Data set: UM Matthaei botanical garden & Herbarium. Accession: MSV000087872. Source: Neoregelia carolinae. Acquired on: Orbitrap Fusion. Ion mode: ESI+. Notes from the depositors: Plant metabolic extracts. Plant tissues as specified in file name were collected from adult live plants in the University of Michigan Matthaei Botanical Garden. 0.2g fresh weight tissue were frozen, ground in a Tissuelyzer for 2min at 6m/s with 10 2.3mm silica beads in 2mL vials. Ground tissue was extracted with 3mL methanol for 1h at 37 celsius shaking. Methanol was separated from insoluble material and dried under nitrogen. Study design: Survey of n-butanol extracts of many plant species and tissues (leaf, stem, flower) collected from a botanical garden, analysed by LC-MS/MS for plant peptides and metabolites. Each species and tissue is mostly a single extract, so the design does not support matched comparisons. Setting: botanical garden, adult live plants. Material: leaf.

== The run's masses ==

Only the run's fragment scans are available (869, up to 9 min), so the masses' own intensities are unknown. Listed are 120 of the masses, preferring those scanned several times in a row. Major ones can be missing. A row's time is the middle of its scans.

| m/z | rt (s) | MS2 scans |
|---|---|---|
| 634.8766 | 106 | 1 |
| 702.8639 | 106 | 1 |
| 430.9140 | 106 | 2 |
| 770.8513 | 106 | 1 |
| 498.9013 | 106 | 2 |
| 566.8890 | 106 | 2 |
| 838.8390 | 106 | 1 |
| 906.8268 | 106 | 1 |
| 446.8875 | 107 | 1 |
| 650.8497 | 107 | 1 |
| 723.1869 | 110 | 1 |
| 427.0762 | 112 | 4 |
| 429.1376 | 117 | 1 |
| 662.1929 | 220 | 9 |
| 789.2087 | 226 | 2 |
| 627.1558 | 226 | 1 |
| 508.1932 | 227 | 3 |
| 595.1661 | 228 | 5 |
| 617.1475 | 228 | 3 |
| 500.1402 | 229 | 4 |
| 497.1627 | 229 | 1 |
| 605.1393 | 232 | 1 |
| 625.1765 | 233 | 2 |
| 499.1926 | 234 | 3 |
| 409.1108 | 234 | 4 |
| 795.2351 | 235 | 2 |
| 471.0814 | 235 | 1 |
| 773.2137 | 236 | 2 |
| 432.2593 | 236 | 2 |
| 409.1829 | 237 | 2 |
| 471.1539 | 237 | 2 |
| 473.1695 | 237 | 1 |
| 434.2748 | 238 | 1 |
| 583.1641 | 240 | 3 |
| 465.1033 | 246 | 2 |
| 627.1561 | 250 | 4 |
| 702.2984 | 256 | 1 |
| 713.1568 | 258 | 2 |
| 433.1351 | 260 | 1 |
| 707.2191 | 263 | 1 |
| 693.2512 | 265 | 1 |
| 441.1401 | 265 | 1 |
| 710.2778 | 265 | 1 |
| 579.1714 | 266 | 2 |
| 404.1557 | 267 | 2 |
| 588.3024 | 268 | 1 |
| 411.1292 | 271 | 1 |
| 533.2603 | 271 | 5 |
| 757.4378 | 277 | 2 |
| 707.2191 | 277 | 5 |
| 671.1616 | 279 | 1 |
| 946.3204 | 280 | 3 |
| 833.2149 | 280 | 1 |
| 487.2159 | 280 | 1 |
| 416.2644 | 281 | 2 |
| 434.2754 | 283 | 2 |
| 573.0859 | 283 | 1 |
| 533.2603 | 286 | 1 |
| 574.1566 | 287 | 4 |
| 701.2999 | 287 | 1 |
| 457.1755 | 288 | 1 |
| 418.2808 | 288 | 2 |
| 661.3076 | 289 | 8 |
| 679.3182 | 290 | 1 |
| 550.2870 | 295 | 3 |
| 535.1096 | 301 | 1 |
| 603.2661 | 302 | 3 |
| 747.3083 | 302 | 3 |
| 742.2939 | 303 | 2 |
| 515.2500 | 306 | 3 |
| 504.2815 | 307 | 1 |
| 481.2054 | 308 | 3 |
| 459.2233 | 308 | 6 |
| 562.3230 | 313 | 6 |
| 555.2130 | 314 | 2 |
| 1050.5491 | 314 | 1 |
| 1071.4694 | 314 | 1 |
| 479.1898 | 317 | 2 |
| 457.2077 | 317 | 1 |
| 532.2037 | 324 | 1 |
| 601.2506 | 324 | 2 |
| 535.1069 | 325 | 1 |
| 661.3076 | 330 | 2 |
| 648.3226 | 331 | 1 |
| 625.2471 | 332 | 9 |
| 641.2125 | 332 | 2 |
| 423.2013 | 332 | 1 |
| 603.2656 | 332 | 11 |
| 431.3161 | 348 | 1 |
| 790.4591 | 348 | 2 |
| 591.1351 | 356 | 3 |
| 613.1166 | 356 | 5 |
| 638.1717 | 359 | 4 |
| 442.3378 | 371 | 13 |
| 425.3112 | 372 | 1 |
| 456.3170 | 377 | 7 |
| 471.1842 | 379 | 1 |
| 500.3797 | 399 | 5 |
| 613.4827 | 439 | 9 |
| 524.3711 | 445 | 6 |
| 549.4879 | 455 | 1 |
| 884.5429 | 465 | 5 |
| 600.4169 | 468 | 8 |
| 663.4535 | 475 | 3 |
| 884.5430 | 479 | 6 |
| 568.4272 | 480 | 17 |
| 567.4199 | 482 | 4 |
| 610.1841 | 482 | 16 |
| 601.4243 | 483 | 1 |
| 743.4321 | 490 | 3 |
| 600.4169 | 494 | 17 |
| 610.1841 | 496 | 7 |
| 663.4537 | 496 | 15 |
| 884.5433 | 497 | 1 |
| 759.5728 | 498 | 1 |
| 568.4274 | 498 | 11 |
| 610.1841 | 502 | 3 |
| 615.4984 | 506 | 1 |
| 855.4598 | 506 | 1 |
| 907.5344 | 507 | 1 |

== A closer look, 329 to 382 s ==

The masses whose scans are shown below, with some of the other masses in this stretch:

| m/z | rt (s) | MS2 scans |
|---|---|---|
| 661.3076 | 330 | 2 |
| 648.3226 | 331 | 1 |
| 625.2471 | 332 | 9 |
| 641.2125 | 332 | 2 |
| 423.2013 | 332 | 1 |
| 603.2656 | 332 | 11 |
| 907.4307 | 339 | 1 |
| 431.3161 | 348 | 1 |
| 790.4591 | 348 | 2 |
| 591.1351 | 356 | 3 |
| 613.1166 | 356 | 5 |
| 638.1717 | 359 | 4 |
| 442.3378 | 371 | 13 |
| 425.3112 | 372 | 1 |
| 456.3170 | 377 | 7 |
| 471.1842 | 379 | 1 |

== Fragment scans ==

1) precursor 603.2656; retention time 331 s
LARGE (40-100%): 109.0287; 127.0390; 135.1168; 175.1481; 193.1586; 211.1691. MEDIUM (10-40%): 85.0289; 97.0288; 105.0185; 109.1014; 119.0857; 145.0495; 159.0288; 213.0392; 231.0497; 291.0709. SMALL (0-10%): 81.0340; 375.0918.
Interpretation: Ion formula C28H43O14+; adduct and structure open.
Peak formulas, by exact mass: 81.0340: C5H5O+; 85.0289: C4H5O2+; 97.0288: C5H5O2+; 105.0185: C3H5O4+; 109.0287: C6H5O2+; 109.1014: C8H13+; 119.0857: C9H11+; 127.0390: C6H7O3+; 135.1168: C10H15+; 145.0495: C6H9O4+; 159.0288: C6H7O5+; 175.1481: C13H19+; 193.1586: C13H21O+; 211.1691: C13H23O2+; 213.0392: C9H9O6+; 231.0497: C9H11O7+; 291.0709: C11H15O9+; 375.0918: C15H19O11+

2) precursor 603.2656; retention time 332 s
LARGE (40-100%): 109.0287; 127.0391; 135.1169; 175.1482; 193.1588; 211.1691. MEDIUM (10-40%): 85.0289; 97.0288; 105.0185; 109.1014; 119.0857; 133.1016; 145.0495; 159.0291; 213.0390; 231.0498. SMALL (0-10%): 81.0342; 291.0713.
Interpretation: Ion formula C28H43O14+; adduct and structure open.
Peak formulas, by exact mass: 81.0342: C5H5O+; 85.0289: C4H5O2+; 97.0288: C5H5O2+; 105.0185: C3H5O4+; 109.0287: C6H5O2+; 109.1014: C8H13+; 119.0857: C9H11+; 127.0391: C6H7O3+; 133.1016: C10H13+; 135.1169: C10H15+; 145.0495: C6H9O4+; 159.0291: C6H7O5+; 175.1482: C13H19+; 193.1588: C13H21O+; 211.1691: C13H23O2+; 213.0390: C9H9O6+; 231.0498: C9H11O7+; 291.0713: C11H15O9+

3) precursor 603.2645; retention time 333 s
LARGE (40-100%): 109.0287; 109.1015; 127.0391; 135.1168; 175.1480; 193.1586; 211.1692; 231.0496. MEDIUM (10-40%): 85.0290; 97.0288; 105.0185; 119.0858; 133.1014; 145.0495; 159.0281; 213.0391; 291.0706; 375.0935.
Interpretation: Ion formula C28H43O14+; adduct and structure open.
Peak formulas, by exact mass: 85.0290: C4H5O2+; 97.0288: C5H5O2+; 105.0185: C3H5O4+; 109.0287: C6H5O2+; 109.1015: C8H13+; 119.0858: C9H11+; 127.0391: C6H7O3+; 133.1014: C10H13+; 135.1168: C10H15+; 145.0495: C6H9O4+; 159.0281: C6H7O5+; 175.1480: C13H19+; 193.1586: C13H21O+; 211.1692: C13H23O2+; 213.0391: C9H9O6+; 231.0496: C9H11O7+; 291.0706: C11H15O9+; 375.0935: C15H19O11+

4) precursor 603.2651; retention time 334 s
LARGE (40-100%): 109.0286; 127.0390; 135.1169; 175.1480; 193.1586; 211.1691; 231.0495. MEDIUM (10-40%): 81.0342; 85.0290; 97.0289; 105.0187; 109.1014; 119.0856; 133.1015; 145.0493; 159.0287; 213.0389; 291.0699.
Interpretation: Ion formula C28H43O14+; adduct and structure open.
Peak formulas, by exact mass: 81.0342: C5H5O+; 85.0290: C4H5O2+; 97.0289: C5H5O2+; 105.0187: C3H5O4+; 109.0286: C6H5O2+; 109.1014: C8H13+; 119.0856: C9H11+; 127.0390: C6H7O3+; 133.1015: C10H13+; 135.1169: C10H15+; 145.0493: C6H9O4+; 159.0287: C6H7O5+; 175.1480: C13H19+; 193.1586: C13H21O+; 211.1691: C13H23O2+; 213.0389: C9H9O6+; 231.0495: C9H11O7+

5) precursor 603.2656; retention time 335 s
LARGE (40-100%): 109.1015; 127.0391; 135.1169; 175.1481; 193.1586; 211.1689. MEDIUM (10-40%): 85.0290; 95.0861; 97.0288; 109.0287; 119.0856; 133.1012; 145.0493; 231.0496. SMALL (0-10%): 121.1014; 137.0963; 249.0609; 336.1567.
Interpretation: Ion formula C28H43O14+; adduct and structure open.
Peak formulas, by exact mass: 85.0290: C4H5O2+; 95.0861: C7H11+; 97.0288: C5H5O2+; 109.0287: C6H5O2+; 109.1015: C8H13+; 119.0856: C9H11+; 121.1014: C9H13+; 127.0391: C6H7O3+; 133.1012: C10H13+; 135.1169: C10H15+; 137.0963: C9H13O+; 145.0493: C6H9O4+; 175.1481: C13H19+; 193.1586: C13H21O+; 211.1689: C13H23O2+; 231.0496: C9H11O7+; 249.0609: C9H13O8+

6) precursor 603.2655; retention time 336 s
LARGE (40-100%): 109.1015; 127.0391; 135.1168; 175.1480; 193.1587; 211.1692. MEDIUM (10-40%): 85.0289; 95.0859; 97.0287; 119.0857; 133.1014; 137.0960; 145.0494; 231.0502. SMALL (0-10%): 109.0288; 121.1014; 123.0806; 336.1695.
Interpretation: Ion formula C28H43O14+; adduct and structure open.
Peak formulas, by exact mass: 85.0289: C4H5O2+; 95.0859: C7H11+; 97.0287: C5H5O2+; 109.0288: C6H5O2+; 109.1015: C8H13+; 119.0857: C9H11+; 121.1014: C9H13+; 123.0806: C8H11O+; 127.0391: C6H7O3+; 133.1014: C10H13+; 135.1168: C10H15+; 137.0960: C9H13O+; 145.0494: C6H9O4+; 175.1480: C13H19+; 193.1587: C13H21O+; 211.1692: C13H23O2+; 231.0502: C9H11O7+

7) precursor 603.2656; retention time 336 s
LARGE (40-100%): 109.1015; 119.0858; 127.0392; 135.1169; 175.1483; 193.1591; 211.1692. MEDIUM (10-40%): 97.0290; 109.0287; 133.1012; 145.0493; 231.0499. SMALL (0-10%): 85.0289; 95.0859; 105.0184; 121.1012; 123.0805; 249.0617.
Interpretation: Ion formula C28H43O14+; adduct and structure open.
Peak formulas, by exact mass: 85.0289: C4H5O2+; 95.0859: C7H11+; 97.0290: C5H5O2+; 105.0184: C3H5O4+; 109.0287: C6H5O2+; 109.1015: C8H13+; 119.0858: C9H11+; 121.1012: C9H13+; 123.0805: C8H11O+; 127.0392: C6H7O3+; 133.1012: C10H13+; 135.1169: C10H15+; 145.0493: C6H9O4+; 175.1483: C13H19+; 193.1591: C13H21O+; 211.1692: C13H23O2+; 231.0499: C9H11O7+; 249.0617: C9H13O8+

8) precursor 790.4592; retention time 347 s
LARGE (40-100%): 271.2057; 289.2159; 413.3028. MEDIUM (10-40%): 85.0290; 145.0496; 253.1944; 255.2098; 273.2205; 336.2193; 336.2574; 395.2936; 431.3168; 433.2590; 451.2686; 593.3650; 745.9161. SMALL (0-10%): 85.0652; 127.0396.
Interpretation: Ion C39H68NO15+, likely [M+NH4]+ of C39H64O15; structure open. Class: Steroids and steroid derivatives.
Peak formulas, by exact mass: 85.0290: C4H5O2+; 85.0652: C5H9O+; 127.0396: C6H7O3+; 145.0496: C6H9O4+; 253.1944: C19H25+; 271.2057: C19H27O+; 273.2205: C19H29O+; 289.2159: C19H29O2+; 336.2193: C19H30NO4+; 395.2936: C27H39O2+; 431.3168: C27H43O4+; 433.2590: C25H37O6+; 451.2686: C25H39O7+

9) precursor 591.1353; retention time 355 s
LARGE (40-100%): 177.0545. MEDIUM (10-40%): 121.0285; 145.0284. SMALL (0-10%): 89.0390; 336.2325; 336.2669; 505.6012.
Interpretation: Ion formula probably C27H27O15+.
Peak formulas, by exact mass: 121.0285: C7H5O2+; 145.0284: C9H5O2+; 177.0545: C10H9O3+

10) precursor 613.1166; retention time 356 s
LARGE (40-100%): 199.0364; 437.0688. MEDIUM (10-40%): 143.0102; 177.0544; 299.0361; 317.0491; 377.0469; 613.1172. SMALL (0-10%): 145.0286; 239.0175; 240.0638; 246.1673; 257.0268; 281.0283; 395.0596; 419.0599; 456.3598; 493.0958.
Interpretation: Tentative formulas, best first: C27H26NaO15+, score 0.80. If right, neutral C27H26O15, [M+Na]+. Assuming C27H26NaO15+: assigned product ions: 493.0958 C20H22NaO13+, 437.0688 C17H18NaO12+, 317.0491 C10H14NaO10+, 199.0364 C10H8NaO3+, 177.0544 C10H9O3+, 145.0286 C9H5O2+, 143.0102 C7H4NaO2+.

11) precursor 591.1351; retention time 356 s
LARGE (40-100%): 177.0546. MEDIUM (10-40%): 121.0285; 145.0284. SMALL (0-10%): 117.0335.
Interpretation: Ion formula probably C27H27O15+.
Peak formulas, by exact mass: 121.0285: C7H5O2+; 145.0284: C9H5O2+; 177.0546: C10H9O3+

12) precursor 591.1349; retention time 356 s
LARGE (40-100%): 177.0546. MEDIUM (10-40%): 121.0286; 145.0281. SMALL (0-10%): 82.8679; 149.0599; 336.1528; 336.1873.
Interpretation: Ion formula probably C27H27O15+.
Peak formulas, by exact mass: 121.0286: C7H5O2+; 145.0281: C9H5O2+; 177.0546: C10H9O3+

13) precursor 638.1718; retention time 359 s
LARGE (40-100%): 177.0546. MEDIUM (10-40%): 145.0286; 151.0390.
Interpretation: Best formula C28H28O16 as [M+NH4]+; not identified further.
Peak formulas, by exact mass: 145.0286: C9H5O2+; 151.0390: C8H7O3+; 177.0546: C10H9O3+

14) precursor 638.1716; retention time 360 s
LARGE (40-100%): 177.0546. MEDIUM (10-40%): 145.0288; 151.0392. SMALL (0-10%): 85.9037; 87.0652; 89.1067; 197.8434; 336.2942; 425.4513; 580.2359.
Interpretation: Tentative formulas, best first: C28H32NO16+, score 0.59. Assuming C28H32NO16+: assigned ions: 177.0546 C10H9O3+, 151.0392 C8H7O3+, 145.0288 C9H5O2+.

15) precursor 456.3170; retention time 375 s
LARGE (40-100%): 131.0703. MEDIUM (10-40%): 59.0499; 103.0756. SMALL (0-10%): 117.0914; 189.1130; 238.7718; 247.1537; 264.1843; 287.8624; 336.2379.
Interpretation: Ion C21H46NO9+, likely [M+NH4]+ of C21H42O9; structure open. Class: Organooxygen compounds.
Candidates for C21H42O9 [M+NH4]+, with the chance of each: CC(O)COC(C)COC(C)COC(C)COC(C)COC(C)COC(C)C(=O)O (in silico), p=0.15; CC(O)COC(C)COC(C)COC(C)COC(C)COC(C)COCCC(=O)O, p=0.05; not listed, p=0.80
Peak formulas, by exact mass: 59.0499: C3H7O+; 103.0756: C5H11O2+; 117.0914: C6H13O2+; 131.0703: C6H11O3+; 336.2379: C16H34NO6+

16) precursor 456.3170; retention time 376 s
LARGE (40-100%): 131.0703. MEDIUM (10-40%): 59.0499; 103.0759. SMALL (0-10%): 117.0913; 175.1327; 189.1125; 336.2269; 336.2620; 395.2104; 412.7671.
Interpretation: Ion C21H46NO9+, likely [M+NH4]+ of C21H42O9; structure open.
Candidates for C21H42O9 [M+NH4]+, with the chance of each: CC(O)COC(C)COC(C)COC(C)COC(C)COC(C)COC(C)C(=O)O (in silico), p=0.15; CC(O)COC(C)COC(C)COC(C)COC(C)COC(C)COCCC(=O)O, p=0.05; not listed, p=0.80
Peak formulas, by exact mass: 59.0499: C3H7O+; 103.0759: C5H11O2+; 117.0913: C6H13O2+; 131.0703: C6H11O3+; 189.1125: C9H17O4+

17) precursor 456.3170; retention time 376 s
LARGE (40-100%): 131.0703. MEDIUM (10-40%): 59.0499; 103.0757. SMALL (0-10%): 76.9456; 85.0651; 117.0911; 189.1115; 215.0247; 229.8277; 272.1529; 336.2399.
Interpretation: Ion C21H46NO9+, likely [M+NH4]+ of C21H42O9; structure open.
Candidates for C21H42O9 [M+NH4]+, with the chance of each: CC(O)COC(C)COC(C)COC(C)COC(C)COC(C)COC(C)C(=O)O (in silico), p=0.15; CC(O)COC(C)COC(C)COC(C)COC(C)COC(C)COCCC(=O)O, p=0.05; not listed, p=0.80
Peak formulas, by exact mass: 59.0499: C3H7O+; 103.0757: C5H11O2+; 117.0911: C6H13O2+; 131.0703: C6H11O3+; 336.2399: C16H34NO6+

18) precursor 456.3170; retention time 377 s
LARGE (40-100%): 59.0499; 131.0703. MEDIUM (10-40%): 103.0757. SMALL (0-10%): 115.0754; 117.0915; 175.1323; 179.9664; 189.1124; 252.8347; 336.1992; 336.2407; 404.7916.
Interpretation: Ion C21H46NO9+, likely [M+NH4]+ of C21H42O9; structure open.
Candidates for C21H42O9 [M+NH4]+, with the chance of each: CC(O)COC(C)COC(C)COC(C)COC(C)COC(C)COC(C)C(=O)O (in silico), p=0.15; CC(O)COC(C)COC(C)COC(C)COC(C)COC(C)COCCC(=O)O, p=0.05; not listed, p=0.80
Peak formulas, by exact mass: 59.0499: C3H7O+; 103.0757: C5H11O2+; 117.0915: C6H13O2+; 131.0703: C6H11O3+; 189.1124: C9H17O4+

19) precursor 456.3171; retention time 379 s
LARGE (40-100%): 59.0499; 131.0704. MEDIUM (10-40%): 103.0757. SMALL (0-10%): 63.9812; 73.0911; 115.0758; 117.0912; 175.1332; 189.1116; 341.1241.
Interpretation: Ion C21H46NO9+, likely [M+NH4]+ of C21H42O9; structure open.
Candidates for C21H42O9 [M+NH4]+, with the chance of each: CC(O)COC(C)COC(C)COC(C)COC(C)COC(C)COC(C)C(=O)O (in silico), p=0.15; CC(O)COC(C)COC(C)COC(C)COC(C)COC(C)COCCC(=O)O, p=0.05; not listed, p=0.80
Peak formulas, by exact mass: 59.0499: C3H7O+; 103.0757: C5H11O2+; 115.0758: C6H11O2+; 117.0912: C6H13O2+; 131.0704: C6H11O3+; 189.1116: C9H17O4+

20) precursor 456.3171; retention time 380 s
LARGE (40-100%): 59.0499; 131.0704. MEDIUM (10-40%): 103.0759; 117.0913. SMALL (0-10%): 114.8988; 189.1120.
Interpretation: Ion C21H46NO9+, likely [M+NH4]+ of C21H42O9; structure open.
Candidates for C21H42O9 [M+NH4]+, with the chance of each: CC(O)COC(C)COC(C)COC(C)COC(C)COC(C)COC(C)C(=O)O (in silico), p=0.15; CC(O)COC(C)COC(C)COC(C)COC(C)COC(C)COCCC(=O)O, p=0.05; not listed, p=0.80
Peak formulas, by exact mass: 59.0499: C3H7O+; 103.0759: C5H11O2+; 117.0913: C6H13O2+; 131.0704: C6H11O3+; 189.1120: C9H17O4+

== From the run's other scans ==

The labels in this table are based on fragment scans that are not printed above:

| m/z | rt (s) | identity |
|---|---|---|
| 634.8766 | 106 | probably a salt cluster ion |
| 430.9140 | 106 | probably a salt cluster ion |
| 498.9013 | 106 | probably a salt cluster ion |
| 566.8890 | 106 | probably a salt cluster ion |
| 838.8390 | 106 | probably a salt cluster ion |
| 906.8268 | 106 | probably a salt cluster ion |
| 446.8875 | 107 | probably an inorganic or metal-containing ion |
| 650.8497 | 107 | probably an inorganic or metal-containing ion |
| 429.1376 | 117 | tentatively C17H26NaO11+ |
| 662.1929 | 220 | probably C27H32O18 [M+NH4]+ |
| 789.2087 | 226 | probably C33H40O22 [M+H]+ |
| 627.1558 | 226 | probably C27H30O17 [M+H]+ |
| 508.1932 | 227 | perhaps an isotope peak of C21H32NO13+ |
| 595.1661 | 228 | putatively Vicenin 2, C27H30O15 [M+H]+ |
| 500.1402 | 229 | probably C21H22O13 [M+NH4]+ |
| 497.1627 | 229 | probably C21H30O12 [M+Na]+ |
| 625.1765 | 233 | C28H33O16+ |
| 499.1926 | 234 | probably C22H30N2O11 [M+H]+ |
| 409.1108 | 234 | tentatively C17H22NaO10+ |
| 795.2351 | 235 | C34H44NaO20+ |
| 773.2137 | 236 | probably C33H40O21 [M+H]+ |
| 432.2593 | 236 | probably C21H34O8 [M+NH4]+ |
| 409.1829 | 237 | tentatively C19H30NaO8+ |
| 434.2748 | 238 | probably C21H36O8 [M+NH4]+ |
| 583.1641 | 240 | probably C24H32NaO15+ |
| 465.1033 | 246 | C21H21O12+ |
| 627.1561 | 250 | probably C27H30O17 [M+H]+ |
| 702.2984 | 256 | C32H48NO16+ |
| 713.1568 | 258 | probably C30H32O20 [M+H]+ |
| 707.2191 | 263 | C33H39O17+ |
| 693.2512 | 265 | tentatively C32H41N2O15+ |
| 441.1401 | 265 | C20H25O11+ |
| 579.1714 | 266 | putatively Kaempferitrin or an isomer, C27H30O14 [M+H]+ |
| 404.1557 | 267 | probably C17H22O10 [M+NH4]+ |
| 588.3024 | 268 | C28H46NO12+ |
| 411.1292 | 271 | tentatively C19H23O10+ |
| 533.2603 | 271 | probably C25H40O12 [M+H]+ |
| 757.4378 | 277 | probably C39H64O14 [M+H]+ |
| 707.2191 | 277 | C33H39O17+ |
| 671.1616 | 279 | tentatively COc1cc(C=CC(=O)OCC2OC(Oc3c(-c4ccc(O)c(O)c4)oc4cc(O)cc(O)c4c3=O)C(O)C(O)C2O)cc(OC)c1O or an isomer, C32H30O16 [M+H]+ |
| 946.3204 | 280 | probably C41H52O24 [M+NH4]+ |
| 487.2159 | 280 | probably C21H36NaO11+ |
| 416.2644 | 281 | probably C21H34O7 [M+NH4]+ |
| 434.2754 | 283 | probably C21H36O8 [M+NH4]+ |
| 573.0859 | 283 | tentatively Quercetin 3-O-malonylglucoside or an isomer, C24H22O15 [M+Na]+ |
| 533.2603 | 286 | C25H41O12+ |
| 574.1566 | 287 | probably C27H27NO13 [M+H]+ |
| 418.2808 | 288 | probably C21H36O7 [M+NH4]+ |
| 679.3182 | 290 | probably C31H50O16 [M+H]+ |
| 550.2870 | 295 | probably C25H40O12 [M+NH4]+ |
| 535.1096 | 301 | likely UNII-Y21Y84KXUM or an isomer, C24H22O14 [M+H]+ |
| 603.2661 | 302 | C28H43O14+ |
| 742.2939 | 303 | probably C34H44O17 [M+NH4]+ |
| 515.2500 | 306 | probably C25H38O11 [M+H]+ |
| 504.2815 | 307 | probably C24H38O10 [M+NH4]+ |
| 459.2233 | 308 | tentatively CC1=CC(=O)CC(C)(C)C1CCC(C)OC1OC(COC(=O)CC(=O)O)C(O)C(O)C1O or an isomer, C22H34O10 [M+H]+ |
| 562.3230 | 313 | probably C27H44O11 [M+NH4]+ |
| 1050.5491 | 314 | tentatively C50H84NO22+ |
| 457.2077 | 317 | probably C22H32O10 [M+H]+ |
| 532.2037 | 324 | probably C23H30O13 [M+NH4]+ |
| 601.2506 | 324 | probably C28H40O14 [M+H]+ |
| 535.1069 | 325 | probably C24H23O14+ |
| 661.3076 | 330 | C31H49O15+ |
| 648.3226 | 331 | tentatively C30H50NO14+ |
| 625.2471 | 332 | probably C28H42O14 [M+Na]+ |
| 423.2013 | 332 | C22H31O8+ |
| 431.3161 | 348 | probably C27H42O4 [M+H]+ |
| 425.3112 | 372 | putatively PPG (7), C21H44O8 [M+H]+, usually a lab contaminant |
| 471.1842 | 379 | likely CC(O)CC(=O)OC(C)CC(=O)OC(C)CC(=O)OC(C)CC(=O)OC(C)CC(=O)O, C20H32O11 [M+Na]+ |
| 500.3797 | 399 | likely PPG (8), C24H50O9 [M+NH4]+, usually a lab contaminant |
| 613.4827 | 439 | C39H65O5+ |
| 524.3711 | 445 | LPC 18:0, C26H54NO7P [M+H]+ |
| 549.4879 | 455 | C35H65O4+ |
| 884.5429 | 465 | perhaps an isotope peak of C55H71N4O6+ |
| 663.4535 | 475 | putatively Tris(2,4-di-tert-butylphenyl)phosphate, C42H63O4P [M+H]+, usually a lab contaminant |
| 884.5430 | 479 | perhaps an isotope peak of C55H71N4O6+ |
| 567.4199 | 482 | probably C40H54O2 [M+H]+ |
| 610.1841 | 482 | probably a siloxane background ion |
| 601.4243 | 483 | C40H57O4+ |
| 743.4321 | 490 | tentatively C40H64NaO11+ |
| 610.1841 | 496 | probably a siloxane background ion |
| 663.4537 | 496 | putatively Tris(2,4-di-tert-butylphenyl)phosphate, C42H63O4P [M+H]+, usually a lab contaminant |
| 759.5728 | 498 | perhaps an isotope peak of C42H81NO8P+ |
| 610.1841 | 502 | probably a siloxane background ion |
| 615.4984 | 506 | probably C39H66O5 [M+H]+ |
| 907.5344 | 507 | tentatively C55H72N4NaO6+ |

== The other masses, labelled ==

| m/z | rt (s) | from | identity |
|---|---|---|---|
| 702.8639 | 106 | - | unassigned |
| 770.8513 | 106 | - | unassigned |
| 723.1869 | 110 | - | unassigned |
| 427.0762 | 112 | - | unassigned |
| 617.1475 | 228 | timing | probably [M+Na]+ of the molecule that gives 595.1661 (putatively Vicenin 2) |
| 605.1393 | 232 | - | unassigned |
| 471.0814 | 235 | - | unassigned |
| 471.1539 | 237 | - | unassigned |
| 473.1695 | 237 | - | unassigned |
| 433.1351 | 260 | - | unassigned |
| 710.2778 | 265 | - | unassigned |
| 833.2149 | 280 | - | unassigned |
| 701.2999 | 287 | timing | probably [M+Na]+ of the molecule that gives 679.3182 (C31H50O16) |
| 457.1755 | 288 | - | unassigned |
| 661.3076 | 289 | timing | probably [M+H-H2O]+ of the molecule that gives 679.3182 (C31H50O16) |
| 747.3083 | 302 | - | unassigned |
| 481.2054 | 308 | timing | probably [M+Na]+ of the molecule that gives 459.2233 (C22H34O10) |
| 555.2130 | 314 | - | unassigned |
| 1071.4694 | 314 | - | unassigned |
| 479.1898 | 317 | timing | probably [M+Na]+ of the molecule that gives 457.2077 (C22H32O10) |
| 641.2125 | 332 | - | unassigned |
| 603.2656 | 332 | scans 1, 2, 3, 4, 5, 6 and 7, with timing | probably [M+H]+ of the molecule that gives 625.2471 (C28H42O14) |
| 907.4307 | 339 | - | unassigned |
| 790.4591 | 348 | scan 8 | probably C39H64O15 [M+NH4]+ |
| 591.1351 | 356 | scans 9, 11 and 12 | tentatively C27H27O15+ |
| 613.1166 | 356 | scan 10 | unassigned |
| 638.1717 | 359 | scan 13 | probably C28H28O16 [M+NH4]+ |
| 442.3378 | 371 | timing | probably [M+NH4]+ of the molecule that gives 425.3112 (putatively PPG (7)), usually a lab contaminant |
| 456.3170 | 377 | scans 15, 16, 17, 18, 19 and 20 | probably C21H42O9 [M+NH4]+ |
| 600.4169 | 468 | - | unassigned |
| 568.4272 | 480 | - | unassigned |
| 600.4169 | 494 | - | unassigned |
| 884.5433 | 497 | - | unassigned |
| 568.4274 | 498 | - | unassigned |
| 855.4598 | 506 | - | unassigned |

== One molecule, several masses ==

- At 228 s, 2 masses probably come from one molecule, putatively Vicenin 2 (C27H30O15): 595.1661 [M+H]+ and 617.1475 [M+Na]+.
- At 290 s, 3 masses probably come from one molecule, C31H50O16: 679.3182 [M+H]+, 701.2999 [M+Na]+ and 661.3076 [M+H-H2O]+.
- At 308 s, 2 masses probably come from one molecule, tentatively CC1=CC(=O)CC(C)(C)C1CCC(C)OC1OC(COC(=O)CC(=O)O)C(O)C(O)C1O or an isomer (C22H34O10): 459.2233 [M+H]+ and 481.2054 [M+Na]+.
- At 317 s, 2 masses probably come from one molecule, C22H32O10: 457.2077 [M+H]+ and 479.1898 [M+Na]+.
- At 332 s, 2 masses probably come from one molecule, C28H42O14: 625.2471 [M+Na]+ and 603.2656 [M+H]+.
- At 372 s, 2 masses probably come from one molecule, putatively PPG (7) (C21H44O8), usually a lab contaminant: 425.3112 [M+H]+ and 442.3378 [M+NH4]+.